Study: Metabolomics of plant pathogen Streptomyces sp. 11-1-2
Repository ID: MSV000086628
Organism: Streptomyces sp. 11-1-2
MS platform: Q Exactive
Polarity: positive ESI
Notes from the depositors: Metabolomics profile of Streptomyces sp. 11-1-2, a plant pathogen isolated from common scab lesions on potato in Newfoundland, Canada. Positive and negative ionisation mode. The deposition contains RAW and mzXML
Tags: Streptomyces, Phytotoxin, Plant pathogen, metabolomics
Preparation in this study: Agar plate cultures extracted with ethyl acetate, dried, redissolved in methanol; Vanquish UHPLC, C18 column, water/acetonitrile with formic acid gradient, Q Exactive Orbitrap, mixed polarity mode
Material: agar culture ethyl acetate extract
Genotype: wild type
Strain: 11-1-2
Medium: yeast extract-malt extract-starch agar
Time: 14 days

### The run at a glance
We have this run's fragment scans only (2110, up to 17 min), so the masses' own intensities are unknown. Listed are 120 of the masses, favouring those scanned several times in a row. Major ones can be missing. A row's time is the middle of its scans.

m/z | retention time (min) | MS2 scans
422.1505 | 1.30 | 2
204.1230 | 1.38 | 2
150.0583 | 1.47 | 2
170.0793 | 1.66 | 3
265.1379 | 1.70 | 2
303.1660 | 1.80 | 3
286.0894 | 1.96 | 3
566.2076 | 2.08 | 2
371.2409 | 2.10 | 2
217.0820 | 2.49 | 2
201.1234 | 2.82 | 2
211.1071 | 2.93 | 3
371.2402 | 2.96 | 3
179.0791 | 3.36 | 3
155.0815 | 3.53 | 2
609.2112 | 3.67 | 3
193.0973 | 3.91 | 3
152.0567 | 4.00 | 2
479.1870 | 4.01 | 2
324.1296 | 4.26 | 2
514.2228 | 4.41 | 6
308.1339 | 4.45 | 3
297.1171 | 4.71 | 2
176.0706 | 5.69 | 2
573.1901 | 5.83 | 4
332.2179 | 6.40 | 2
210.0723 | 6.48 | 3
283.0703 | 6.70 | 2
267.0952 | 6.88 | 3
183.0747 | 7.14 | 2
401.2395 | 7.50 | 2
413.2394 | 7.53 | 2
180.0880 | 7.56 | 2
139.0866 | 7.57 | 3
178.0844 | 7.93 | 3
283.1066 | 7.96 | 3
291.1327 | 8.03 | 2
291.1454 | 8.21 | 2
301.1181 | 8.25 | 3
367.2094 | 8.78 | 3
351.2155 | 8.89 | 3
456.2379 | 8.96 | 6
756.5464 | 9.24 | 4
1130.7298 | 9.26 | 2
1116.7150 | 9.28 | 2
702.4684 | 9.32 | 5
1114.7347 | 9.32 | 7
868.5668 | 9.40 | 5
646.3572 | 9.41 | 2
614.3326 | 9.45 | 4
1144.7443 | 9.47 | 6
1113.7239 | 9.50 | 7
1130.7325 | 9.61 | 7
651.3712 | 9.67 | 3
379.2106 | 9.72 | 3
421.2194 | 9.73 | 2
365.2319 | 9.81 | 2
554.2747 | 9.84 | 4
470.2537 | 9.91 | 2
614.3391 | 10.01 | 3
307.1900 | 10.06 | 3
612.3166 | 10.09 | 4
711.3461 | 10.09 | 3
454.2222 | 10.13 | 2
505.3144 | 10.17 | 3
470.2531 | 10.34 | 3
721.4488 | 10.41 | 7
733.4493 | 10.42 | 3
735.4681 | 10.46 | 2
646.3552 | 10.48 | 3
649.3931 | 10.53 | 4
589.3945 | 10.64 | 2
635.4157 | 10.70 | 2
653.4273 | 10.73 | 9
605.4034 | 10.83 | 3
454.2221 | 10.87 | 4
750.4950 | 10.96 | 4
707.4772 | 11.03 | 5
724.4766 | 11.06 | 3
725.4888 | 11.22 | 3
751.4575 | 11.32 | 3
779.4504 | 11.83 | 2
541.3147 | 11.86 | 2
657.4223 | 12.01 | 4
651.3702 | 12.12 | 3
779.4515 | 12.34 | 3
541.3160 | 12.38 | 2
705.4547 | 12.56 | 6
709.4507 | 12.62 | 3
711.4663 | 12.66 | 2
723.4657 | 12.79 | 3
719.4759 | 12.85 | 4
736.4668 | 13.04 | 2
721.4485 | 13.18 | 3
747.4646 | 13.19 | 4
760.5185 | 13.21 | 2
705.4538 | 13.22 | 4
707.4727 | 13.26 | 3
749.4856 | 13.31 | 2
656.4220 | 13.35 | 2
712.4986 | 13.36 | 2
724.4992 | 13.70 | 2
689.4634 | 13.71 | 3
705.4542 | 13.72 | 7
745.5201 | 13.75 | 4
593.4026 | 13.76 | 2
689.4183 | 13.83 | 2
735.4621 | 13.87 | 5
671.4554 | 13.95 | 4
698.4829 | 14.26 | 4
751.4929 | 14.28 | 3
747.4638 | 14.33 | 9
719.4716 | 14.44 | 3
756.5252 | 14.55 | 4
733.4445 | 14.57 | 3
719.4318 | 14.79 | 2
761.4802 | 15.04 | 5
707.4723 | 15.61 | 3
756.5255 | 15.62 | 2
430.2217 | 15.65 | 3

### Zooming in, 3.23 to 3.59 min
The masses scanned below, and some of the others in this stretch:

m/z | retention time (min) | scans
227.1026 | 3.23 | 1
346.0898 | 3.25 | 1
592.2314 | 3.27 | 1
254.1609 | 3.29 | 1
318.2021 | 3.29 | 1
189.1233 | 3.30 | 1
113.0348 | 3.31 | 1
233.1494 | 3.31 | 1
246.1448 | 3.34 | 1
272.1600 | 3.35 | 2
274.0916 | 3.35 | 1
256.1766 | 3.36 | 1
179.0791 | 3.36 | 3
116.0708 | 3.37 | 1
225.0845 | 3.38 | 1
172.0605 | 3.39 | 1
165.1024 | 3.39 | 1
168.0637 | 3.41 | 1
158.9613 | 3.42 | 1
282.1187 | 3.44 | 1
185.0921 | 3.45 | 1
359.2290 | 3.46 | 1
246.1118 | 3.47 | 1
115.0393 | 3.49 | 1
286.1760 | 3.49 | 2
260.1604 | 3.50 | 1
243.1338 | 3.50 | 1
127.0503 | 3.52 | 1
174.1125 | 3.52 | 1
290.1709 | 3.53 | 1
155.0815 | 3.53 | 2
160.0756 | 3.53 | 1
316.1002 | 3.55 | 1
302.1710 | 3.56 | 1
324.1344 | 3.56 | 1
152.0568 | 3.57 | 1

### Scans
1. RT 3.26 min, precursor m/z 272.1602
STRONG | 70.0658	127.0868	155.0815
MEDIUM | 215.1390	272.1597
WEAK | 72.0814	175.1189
[M+H]+ of C12H21N3O4; a weak lead is Gly-Pro-Val, CC(C)C(NC(=O)C1CCCN1C(=O)CN)C(=O)O or something close to it.
Assigned peaks:
  m/z 70.0658 C4H8N+
  m/z 72.0814 C4H10N+
  m/z 127.0868 C6H11N2O+
  m/z 155.0815 C7H11N2O2+
  m/z 215.1390 C10H19N2O3+ (loss of C2H3NO)
  m/z 272.1597 precursor
Chance of each structure for C12H21N3O4 [M+H]+:
  Gly-Pro-Val, CC(C)C(NC(=O)C1CCCN1C(=O)CN)C(=O)O: 0.40
  other: 0.60

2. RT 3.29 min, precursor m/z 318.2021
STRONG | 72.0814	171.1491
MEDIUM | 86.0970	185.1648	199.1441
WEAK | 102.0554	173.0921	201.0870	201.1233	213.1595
Ion C14H28N3O5+, likely [M+H]+ of C14H27N3O5; structure open.
Assigned peaks:
  m/z 72.0814 C4H10N+
  m/z 86.0970 C5H12N+
  m/z 102.0554 C4H8NO2+
  m/z 171.1491 C9H19N2O+
  m/z 173.0921 C7H13N2O3+
  m/z 185.1648 C10H21N2O+
  m/z 199.1441 C10H19N2O2+
  m/z 201.0870 C8H13N2O4+
  m/z 201.1233 C9H17N2O3+
  m/z 213.1595 C11H21N2O2+

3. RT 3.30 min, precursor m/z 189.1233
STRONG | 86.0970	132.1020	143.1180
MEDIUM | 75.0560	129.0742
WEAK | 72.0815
Ion C8H17N2O3+, likely [M+H]+ of C8H16N2O3; structure open.
Assigned peaks:
  m/z 72.0815 C4H10N+
  m/z 75.0560 C2H7N2O+
  m/z 86.0970 C5H12N+
  m/z 132.1020 C6H14NO2+ (loss of C2H3NO)
  m/z 143.1180 C7H15N2O+ (loss of CH2O2)
Chance of each structure for C8H16N2O3 [M+H]+:
  Gly-Ile, CCC(C)C(NC(=O)CN)C(=O)O: 0.15
  Gly-Leu, CC(C)CC(NC(=O)CN)C(=O)O: 0.12
  other: 0.73

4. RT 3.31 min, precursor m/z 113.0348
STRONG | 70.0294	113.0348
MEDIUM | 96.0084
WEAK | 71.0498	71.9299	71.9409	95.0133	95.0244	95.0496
The ion is C4H5N2O2+.
Assigned peaks:
  m/z 70.0294 C3H4NO+ (loss of HNCO)
  m/z 95.0244 C4H3N2O+ (loss of H2O)
  m/z 96.0084 C4H2NO2+ (loss of NH3)
  m/z 113.0348 precursor

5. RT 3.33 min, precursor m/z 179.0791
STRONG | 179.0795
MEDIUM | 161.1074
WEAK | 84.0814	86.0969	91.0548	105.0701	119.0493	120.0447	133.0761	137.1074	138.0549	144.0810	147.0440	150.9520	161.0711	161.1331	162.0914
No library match. No formula scored well. Low-mass fragments fit 86.0969 C5H12N+, 84.0814 C5H10N+.

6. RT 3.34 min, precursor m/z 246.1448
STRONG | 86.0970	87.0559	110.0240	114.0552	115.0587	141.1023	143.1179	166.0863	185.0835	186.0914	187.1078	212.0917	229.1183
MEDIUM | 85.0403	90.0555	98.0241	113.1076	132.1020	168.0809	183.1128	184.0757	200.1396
Ion C10H20N3O4+, likely [M+H]+ of C10H19N3O4; structure open.
Assigned peaks:
  m/z 85.0403 C3H5N2O+
  m/z 86.0970 C5H12N+
  m/z 87.0559 C3H7N2O+
  m/z 90.0555 C3H8NO2+
  m/z 98.0241 C4H4NO2+
  m/z 110.0240 C5H4NO2+
  m/z 113.1076 C6H13N2+
  m/z 114.0552 C5H8NO2+
  m/z 132.1020 C6H14NO2+
  m/z 141.1023 C7H13N2O+
  m/z 143.1179 C7H15N2O+
  m/z 166.0863 C9H12NO2+
  m/z 183.1128 C9H15N2O2+ (loss of CH5NO2)
  m/z 187.1078 C8H15N2O3+ (loss of C2H5NO)
  m/z 200.1396 C9H18N3O2+ (loss of CH2O2)
  m/z 229.1183 C10H17N2O4+ (loss of NH3)
Chance of each structure for C10H19N3O4 [M+H]+:
  Asparaginyl-Isoleucine, CCC(C)C(NC(=O)C(N)CC(N)=O)C(=O)O: 0.18
  Asn-Leu, CC(C)CC(NC(=O)C(N)CC(N)=O)C(=O)O: 0.04
  other: 0.78

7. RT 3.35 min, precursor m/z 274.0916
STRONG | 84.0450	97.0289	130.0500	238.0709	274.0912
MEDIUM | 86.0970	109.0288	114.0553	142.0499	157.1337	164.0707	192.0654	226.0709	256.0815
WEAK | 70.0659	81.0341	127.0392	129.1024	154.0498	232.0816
The ion is C11H16NO7+.
Assigned peaks:
  m/z 70.0659 C4H8N+
  m/z 81.0341 C5H5O+
  m/z 84.0450 C4H6NO+
  m/z 86.0970 C5H12N+
  m/z 97.0289 C5H5O2+
  m/z 109.0288 C6H5O2+
  m/z 114.0553 C5H8NO2+
  m/z 127.0392 C6H7O3+
  m/z 130.0500 C5H8NO3+
  m/z 142.0499 C6H8NO3+
  m/z 154.0498 C7H8NO3+
  m/z 164.0707 C9H10NO2+
  m/z 192.0654 C10H10NO3+
  m/z 226.0709 C10H12NO5+ (loss of CH4O2)
  m/z 232.0816 C9H14NO6+ (loss of C2H2O)
  m/z 238.0709 C11H12NO5+ (loss of 2 H2O)
  m/z 256.0815 C11H14NO6+ (loss of H2O)
  m/z 274.0912 precursor
Chance of each structure for C11H17NO8 [M+H-H2O]+:
  N-Fructosyl pyroglutamate, O=C(O)C1CCC(=O)N1CC1(O)OC(CO)C(O)C1O: 0.12
  O=C(O)C1CCC(=O)N1CC1(O)OCC(O)C(O)C1O: 0.07
  O=C(CN1C(=O)CCC1C(=O)O)C(O)C(O)C(O)CO: 0.04
  other: 0.77

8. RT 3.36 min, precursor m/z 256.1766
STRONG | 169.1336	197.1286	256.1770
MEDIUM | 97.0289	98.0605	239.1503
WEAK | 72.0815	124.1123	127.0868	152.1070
Ion C11H22N5O2+, likely [M+H]+ of C11H21N5O2; structure open.
Assigned peaks:
  m/z 72.0815 C4H10N+
  m/z 97.0289 C5H5O2+
  m/z 98.0605 C5H8NO+
  m/z 124.1123 C8H14N+
  m/z 127.0868 C6H11N2O+
  m/z 152.1070 C9H14NO+
  m/z 169.1336 C9H17N2O+ (loss of C2H5N3O)
  m/z 197.1286 C10H17N2O2+ (loss of CH5N3)
  m/z 239.1503 C11H19N4O2+ (loss of NH3)
  m/z 256.1770 precursor
Chance of each structure for C11H21N5O2 [M+H]+:
  CC(C)C1NC(=O)C(CCCNC(=N)N)NC1=O (in silico): 0.15
  other: 0.85

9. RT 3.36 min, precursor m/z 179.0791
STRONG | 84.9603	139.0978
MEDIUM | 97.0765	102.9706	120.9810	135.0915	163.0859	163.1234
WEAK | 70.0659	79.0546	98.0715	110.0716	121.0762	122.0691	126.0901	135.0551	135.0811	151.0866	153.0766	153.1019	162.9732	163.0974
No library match. No formula scored well. Low-mass fragments fit 135.0551 C7H7N2O+, 110.0716 C5H8N3+, 98.0715 C4H8N3+, 97.0765 C5H9N2+.

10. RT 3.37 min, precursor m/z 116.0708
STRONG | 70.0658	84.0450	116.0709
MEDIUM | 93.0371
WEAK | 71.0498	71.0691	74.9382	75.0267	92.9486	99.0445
Ion C5H10NO2+, likely [M+H]+ of C5H9NO2; structure open.
Assigned peaks:
  m/z 70.0658 C4H8N+ (loss of CH2O2)
  m/z 71.0498 C4H7O+ (loss of CH3NO)
  m/z 84.0450 C4H6NO+ (loss of CH4O)
  m/z 99.0445 C5H7O2+ (loss of NH3)
  m/z 116.0709 precursor
Chance of each structure for C5H9NO2 [M+H]+:
  2-methoxy-3,4-dihydro-2H-pyrrol-5-ol, COC1CCC(O)=N1: 0.12
  other: 0.88

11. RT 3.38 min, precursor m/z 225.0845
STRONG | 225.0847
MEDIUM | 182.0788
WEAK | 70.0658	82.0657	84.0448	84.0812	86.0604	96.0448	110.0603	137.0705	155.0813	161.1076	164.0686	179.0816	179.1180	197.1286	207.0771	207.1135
The ion is C8H14N2NaO4+. Another ion of the same compound would help confirm this.
Assigned peaks:
  m/z 70.0658 C4H8N+
  m/z 82.0657 C5H8N+
  m/z 84.0448 C4H6NO+
  m/z 84.0812 C5H10N+
  m/z 86.0604 C4H8NO+
  m/z 96.0448 C5H6NO+
  m/z 110.0603 C6H8NO+
  m/z 137.0705 C7H9N2O+
  m/z 155.0813 C7H11N2O2+ (loss of CH3NaO2)
  m/z 164.0686 C7H11NNaO2+ (loss of CH3NO2)
  m/z 182.0788 C7H13NNaO3+ (loss of HNCO)
  m/z 225.0847 precursor

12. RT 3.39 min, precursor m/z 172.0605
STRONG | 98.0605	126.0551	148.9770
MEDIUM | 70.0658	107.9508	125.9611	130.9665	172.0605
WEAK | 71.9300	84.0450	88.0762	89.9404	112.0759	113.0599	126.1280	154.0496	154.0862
The ion is C7H10NO4+.
Assigned peaks:
  m/z 70.0658 C4H8N+
  m/z 84.0450 C4H6NO+ (loss of C3H4O3)
  m/z 88.0762 C4H10NO+ (loss of C3O3)
  m/z 98.0605 C5H8NO+ (loss of C2H2O3)
  m/z 113.0599 C6H9O2+ (loss of CHNO2)
  m/z 126.0551 C6H8NO2+ (loss of CH2O2)
  m/z 154.0496 C7H8NO3+ (loss of H2O)
  m/z 172.0605 precursor

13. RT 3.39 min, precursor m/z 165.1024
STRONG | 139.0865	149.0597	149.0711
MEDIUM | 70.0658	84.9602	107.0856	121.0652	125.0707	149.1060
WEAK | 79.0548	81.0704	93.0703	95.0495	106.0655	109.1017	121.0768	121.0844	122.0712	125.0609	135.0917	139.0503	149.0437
The ion is C9H13N2O+.
Assigned peaks:
  m/z 70.0658 C4H8N+ (loss of C5H5NO)
  m/z 79.0548 C6H7+ (loss of C3H6N2O)
  m/z 81.0704 C6H9+ (loss of C3H4N2O)
  m/z 93.0703 C7H9+ (loss of C2H4N2O)
  m/z 95.0495 C6H7O+ (loss of C3H6N2)
  m/z 106.0655 C7H8N+ (loss of C2H5NO)
  m/z 107.0856 C8H11+ (loss of CH2N2O)
  m/z 109.1017 C8H13+ (loss of CN2O)
  m/z 121.0652 C8H9O+ (loss of CH4N2)
  m/z 121.0768 C7H9N2+ (loss of C2H4O)
  m/z 125.0707 C6H9N2O+ (loss of C3H4)
  m/z 135.0917 C8H11N2+ (loss of CH2O)
  m/z 139.0865 C7H11N2O+ (loss of C2H2)
  m/z 149.0711 C8H9N2O+ (loss of CH4)

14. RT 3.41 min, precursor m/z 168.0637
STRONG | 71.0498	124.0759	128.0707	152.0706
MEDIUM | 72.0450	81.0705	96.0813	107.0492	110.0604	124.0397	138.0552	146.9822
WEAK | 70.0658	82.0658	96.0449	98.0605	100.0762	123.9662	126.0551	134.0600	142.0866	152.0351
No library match. No formula scored well. Low-mass fragments fit 152.0706 C8H10NO2+, 134.0600 C8H8NO+, 128.0707 C6H10NO2+, 126.0551 C6H8NO2+, 124.0397 C6H6NO2+, 107.0492 C7H7O+, 100.0762 C5H10NO+, 98.0605 C5H8NO+, 96.0813 C6H10N+, 96.0449 C5H6NO+.

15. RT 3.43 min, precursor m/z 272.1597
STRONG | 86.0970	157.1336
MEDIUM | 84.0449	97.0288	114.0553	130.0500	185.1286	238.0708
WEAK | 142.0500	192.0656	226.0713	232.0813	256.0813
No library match. No formula scored well. Low-mass fragments fit 157.1336 C8H17N2O+, 142.0500 C6H8NO3+, 130.0500 C5H8NO3+, 114.0553 C5H8NO2+, 97.0288 C5H5O2+, 86.0970 C5H12N+, 84.0449 C4H6NO+. Commonly read as 86.0970 (leucine or isoleucine immonium), though other structures fit.

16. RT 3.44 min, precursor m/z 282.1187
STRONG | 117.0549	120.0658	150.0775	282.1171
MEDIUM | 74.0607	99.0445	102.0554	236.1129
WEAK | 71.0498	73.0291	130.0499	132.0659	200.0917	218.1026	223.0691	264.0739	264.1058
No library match. No formula scored well. Neutral losses: CH2O2 to 236.1129, C5H8O4 to 150.0775, C6H10O5 to 120.0658, C6H12O6 to 102.0554. Low-mass fragments fit 150.0775 C6H8N5+, 132.0659 C5H10NO3+, 120.0658 C4H10NO3+, 117.0549 C5H9O3+, 102.0554 C4H8NO2+, 99.0445 C5H7O2+.

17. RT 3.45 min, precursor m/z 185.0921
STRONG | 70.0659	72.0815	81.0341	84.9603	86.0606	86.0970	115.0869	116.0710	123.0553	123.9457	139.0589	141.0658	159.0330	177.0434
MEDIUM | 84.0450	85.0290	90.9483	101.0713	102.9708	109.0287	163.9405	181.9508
Ion C8H13N2O3+, likely [M+H]+ of C8H12N2O3; structure open.
Assigned peaks:
  m/z 70.0659 C4H8N+
  m/z 72.0815 C4H10N+
  m/z 81.0341 C5H5O+
  m/z 84.0450 C4H6NO+
  m/z 85.0290 C4H5O2+
  m/z 86.0606 C4H8NO+ (loss of C4H5NO2)
  m/z 86.0970 C5H12N+ (loss of C3HNO3)
  m/z 101.0713 C4H9N2O+ (loss of C4H4O2)
  m/z 109.0287 C6H5O2+ (loss of C2H8N2O)
  m/z 115.0869 C5H11N2O+ (loss of C3H2O2)
  m/z 116.0710 C5H10NO2+ (loss of C3H3NO)
  m/z 123.0553 C6H7N2O+ (loss of C2H6O2)
  m/z 141.0658 C6H9N2O2+ (loss of C2H4O)

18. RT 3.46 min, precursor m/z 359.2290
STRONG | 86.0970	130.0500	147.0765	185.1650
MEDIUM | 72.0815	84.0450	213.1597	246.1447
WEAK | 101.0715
Ion C16H31N4O5+, likely [M+H]+ of C16H30N4O5; structure open.
Assigned peaks:
  m/z 72.0815 C4H10N+
  m/z 84.0450 C4H6NO+
  m/z 86.0970 C5H12N+
  m/z 101.0715 C4H9N2O+
  m/z 130.0500 C5H8NO3+
  m/z 147.0765 C5H11N2O3+
  m/z 185.1650 C10H21N2O+
  m/z 213.1597 C11H21N2O2+
  m/z 246.1447 C10H20N3O4+
Chance of each structure for C16H30N4O5 [M+H]+:
  Val-Leu-Gln, CC(C)CC(NC(=O)C(N)C(C)C)C(=O)NC(CCC(N)=O)C(=O)O: 0.21
  Val-Ile-Gln, CCC(C)C(NC(=O)C(N)C(C)C)C(=O)NC(CCC(N)=O)C(=O)O: 0.12
  other: 0.67

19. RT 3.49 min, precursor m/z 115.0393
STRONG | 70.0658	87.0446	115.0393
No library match. No formula scored well. Neutral losses: CO to 87.0446. Low-mass fragments fit 87.0446 C4H7O2+.

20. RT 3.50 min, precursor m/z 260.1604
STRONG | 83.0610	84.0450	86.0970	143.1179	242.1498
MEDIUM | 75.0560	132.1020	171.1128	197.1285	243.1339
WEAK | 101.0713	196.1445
Ion C11H22N3O4+, likely [M+H]+ of C11H21N3O4; structure open.
Assigned peaks:
  m/z 75.0560 C2H7N2O+
  m/z 83.0610 C4H7N2+
  m/z 84.0450 C4H6NO+
  m/z 86.0970 C5H12N+
  m/z 101.0713 C4H9N2O+
  m/z 132.1020 C6H14NO2+
  m/z 143.1179 C7H15N2O+
  m/z 171.1128 C8H15N2O2+ (loss of C3H7NO2)
  m/z 196.1445 C10H18N3O+ (loss of CH2O2 + H2O)
  m/z 197.1285 C10H17N2O2+ (loss of CH5NO2)
  m/z 242.1498 C11H20N3O3+ (loss of H2O)
  m/z 243.1339 C11H19N2O4+ (loss of NH3)
Chance of each structure for C11H21N3O4 [M+H]+:
  Gln-Ile, CCC(C)C(NC(=O)C(N)CCC(N)=O)C(=O)O: 0.13
  Gln-Leu, CC(C)CC(NC(=O)C(N)CCC(N)=O)C(=O)O: 0.04
  other: 0.83

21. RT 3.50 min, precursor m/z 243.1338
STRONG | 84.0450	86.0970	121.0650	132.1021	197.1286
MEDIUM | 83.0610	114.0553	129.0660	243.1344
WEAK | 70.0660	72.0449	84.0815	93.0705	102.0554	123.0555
The ion is C11H19N2O4+.
Assigned peaks:
  m/z 70.0660 C4H8N+
  m/z 72.0449 C3H6NO+
  m/z 83.0610 C4H7N2+
  m/z 84.0450 C4H6NO+
  m/z 84.0815 C5H10N+
  m/z 86.0970 C5H12N+
  m/z 93.0705 C7H9+
  m/z 102.0554 C4H8NO2+
  m/z 114.0553 C5H8NO2+
  m/z 121.0650 C8H9O+
  m/z 123.0555 C6H7N2O+
  m/z 129.0660 C5H9N2O2+
  m/z 132.1021 C6H14NO2+
  m/z 197.1286 C10H17N2O2+ (loss of CH2O2)
  m/z 243.1344 precursor

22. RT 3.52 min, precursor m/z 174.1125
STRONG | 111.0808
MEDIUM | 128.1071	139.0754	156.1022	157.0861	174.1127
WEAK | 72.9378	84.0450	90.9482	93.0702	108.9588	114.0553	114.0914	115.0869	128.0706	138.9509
Ion C8H16NO3+, likely [M+H]+ of C8H15NO3; structure open.
Assigned peaks:
  m/z 84.0450 C4H6NO+ (loss of C4H10O2)
  m/z 93.0702 C7H9+
  m/z 111.0808 C7H11O+ (loss of CH5NO2)
  m/z 114.0553 C5H8NO2+ (loss of C3H8O)
  m/z 114.0914 C6H12NO+ (loss of C2H4O2)
  m/z 128.0706 C6H10NO2+ (loss of C2H6O)
  m/z 128.1071 C7H14NO+ (loss of CH2O2)
  m/z 139.0754 C8H11O2+ (loss of H2O + NH3)
  m/z 156.1022 C8H14NO2+ (loss of H2O)
  m/z 157.0861 C8H13O3+ (loss of NH3)
  m/z 174.1127 precursor

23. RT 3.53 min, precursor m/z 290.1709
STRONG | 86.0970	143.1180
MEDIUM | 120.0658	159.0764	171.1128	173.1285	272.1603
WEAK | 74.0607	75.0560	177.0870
Ion C12H24N3O5+, likely [M+H]+ of C12H23N3O5; structure open.
Assigned peaks:
  m/z 74.0607 C3H8NO+
  m/z 75.0560 C2H7N2O+
  m/z 86.0970 C5H12N+
  m/z 120.0658 C4H10NO3+
  m/z 143.1180 C7H15N2O+
  m/z 159.0764 C6H11N2O3+
  m/z 171.1128 C8H15N2O2+
  m/z 173.1285 C8H17N2O2+
  m/z 177.0870 C6H13N2O4+
  m/z 272.1603 C12H22N3O4+ (loss of H2O)
Chance of each structure for C12H23N3O5 [M+H]+:
  Gly-Ile-Thr, CCC(C)C(NC(=O)CN)C(=O)NC(C(=O)O)C(C)O: 0.23
  Gly-Leu-Thr, CC(C)CC(NC(=O)CN)C(=O)NC(C(=O)O)C(C)O: 0.05
  other: 0.72

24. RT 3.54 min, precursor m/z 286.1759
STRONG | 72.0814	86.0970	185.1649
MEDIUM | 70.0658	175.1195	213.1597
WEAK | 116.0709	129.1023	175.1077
The ion is C13H24N3O4+.
Assigned peaks:
  m/z 70.0658 C4H8N+
  m/z 72.0814 C4H10N+
  m/z 86.0970 C5H12N+
  m/z 116.0709 C5H10NO2+
  m/z 129.1023 C6H13N2O+
  m/z 175.1077 C7H15N2O3+
  m/z 185.1649 C10H21N2O+
  m/z 213.1597 C11H21N2O2+ (loss of C2H3NO2)

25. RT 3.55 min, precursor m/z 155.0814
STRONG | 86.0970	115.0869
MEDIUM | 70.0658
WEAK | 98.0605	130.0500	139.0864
The ion is C7H11N2O2+.
Assigned peaks:
  m/z 70.0658 C4H8N+ (loss of C3H3NO2)
  m/z 98.0605 C5H8NO+ (loss of C2H3NO)

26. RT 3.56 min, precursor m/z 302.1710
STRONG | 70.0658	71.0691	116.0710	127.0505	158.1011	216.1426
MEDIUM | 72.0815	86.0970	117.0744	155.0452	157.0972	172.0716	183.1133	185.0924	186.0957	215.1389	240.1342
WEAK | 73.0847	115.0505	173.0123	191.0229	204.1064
Ion C13H24N3O5+, likely [M+H]+ of C13H23N3O5; structure open.
Assigned peaks:
  m/z 70.0658 C4H8N+
  m/z 72.0815 C4H10N+
  m/z 86.0970 C5H12N+
  m/z 115.0505 C4H7N2O2+
  m/z 116.0710 C5H10NO2+
  m/z 127.0505 C5H7N2O2+
  m/z 155.0452 C6H7N2O3+
  m/z 157.0972 C7H13N2O2+
  m/z 172.0716 C6H10N3O3+
  m/z 183.1133 C9H15N2O2+
  m/z 185.0924 C8H13N2O3+
  m/z 215.1389 C10H19N2O3+ (loss of C3H5NO2)
  m/z 240.1342 C11H18N3O3+ (loss of C2H6O2)

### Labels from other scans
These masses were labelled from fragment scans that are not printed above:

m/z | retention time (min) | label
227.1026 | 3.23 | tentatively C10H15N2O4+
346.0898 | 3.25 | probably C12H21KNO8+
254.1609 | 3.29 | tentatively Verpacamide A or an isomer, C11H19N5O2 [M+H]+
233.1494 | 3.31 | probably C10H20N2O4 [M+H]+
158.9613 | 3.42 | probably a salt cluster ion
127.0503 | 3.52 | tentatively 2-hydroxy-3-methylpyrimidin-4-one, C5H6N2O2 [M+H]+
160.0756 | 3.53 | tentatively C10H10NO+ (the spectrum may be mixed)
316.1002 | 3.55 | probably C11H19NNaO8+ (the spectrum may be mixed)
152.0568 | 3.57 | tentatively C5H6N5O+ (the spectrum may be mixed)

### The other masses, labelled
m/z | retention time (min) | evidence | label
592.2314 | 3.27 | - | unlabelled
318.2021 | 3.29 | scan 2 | probably C14H27N3O5 [M+H]+
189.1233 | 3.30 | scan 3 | probably C8H16N2O3 [M+H]+
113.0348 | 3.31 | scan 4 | C4H5N2O2+
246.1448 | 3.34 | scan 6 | probably C10H19N3O4 [M+H]+
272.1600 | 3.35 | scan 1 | tentatively Gly-Pro-Val or an isomer, C12H21N3O4 [M+H]+
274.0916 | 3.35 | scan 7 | C11H16NO7+
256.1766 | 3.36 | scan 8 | probably C11H21N5O2 [M+H]+
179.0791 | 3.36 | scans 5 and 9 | unlabelled
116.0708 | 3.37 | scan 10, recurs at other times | probably C5H9NO2 [M+H]+ (perhaps background, or a peak's tail)
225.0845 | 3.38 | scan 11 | probably C8H14N2NaO4+
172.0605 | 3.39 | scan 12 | C7H10NO4+
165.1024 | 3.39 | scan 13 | C9H13N2O+
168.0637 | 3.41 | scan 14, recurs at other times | unlabelled (perhaps background, or a peak's tail)
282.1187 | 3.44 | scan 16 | unlabelled
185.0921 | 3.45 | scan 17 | probably C8H12N2O3 [M+H]+
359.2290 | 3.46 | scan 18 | probably C16H30N4O5 [M+H]+
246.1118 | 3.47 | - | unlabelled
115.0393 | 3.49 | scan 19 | unlabelled
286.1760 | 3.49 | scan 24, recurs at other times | C13H24N3O4+ (perhaps background, or a peak's tail)
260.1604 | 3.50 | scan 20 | probably C11H21N3O4 [M+H]+
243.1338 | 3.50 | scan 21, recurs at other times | C11H19N2O4+ (perhaps background, or a peak's tail)
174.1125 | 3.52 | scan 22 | probably C8H15NO3 [M+H]+
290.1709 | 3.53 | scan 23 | probably C12H23N3O5 [M+H]+
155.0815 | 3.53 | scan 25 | C7H11N2O2+
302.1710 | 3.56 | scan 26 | probably C13H23N3O5 [M+H]+
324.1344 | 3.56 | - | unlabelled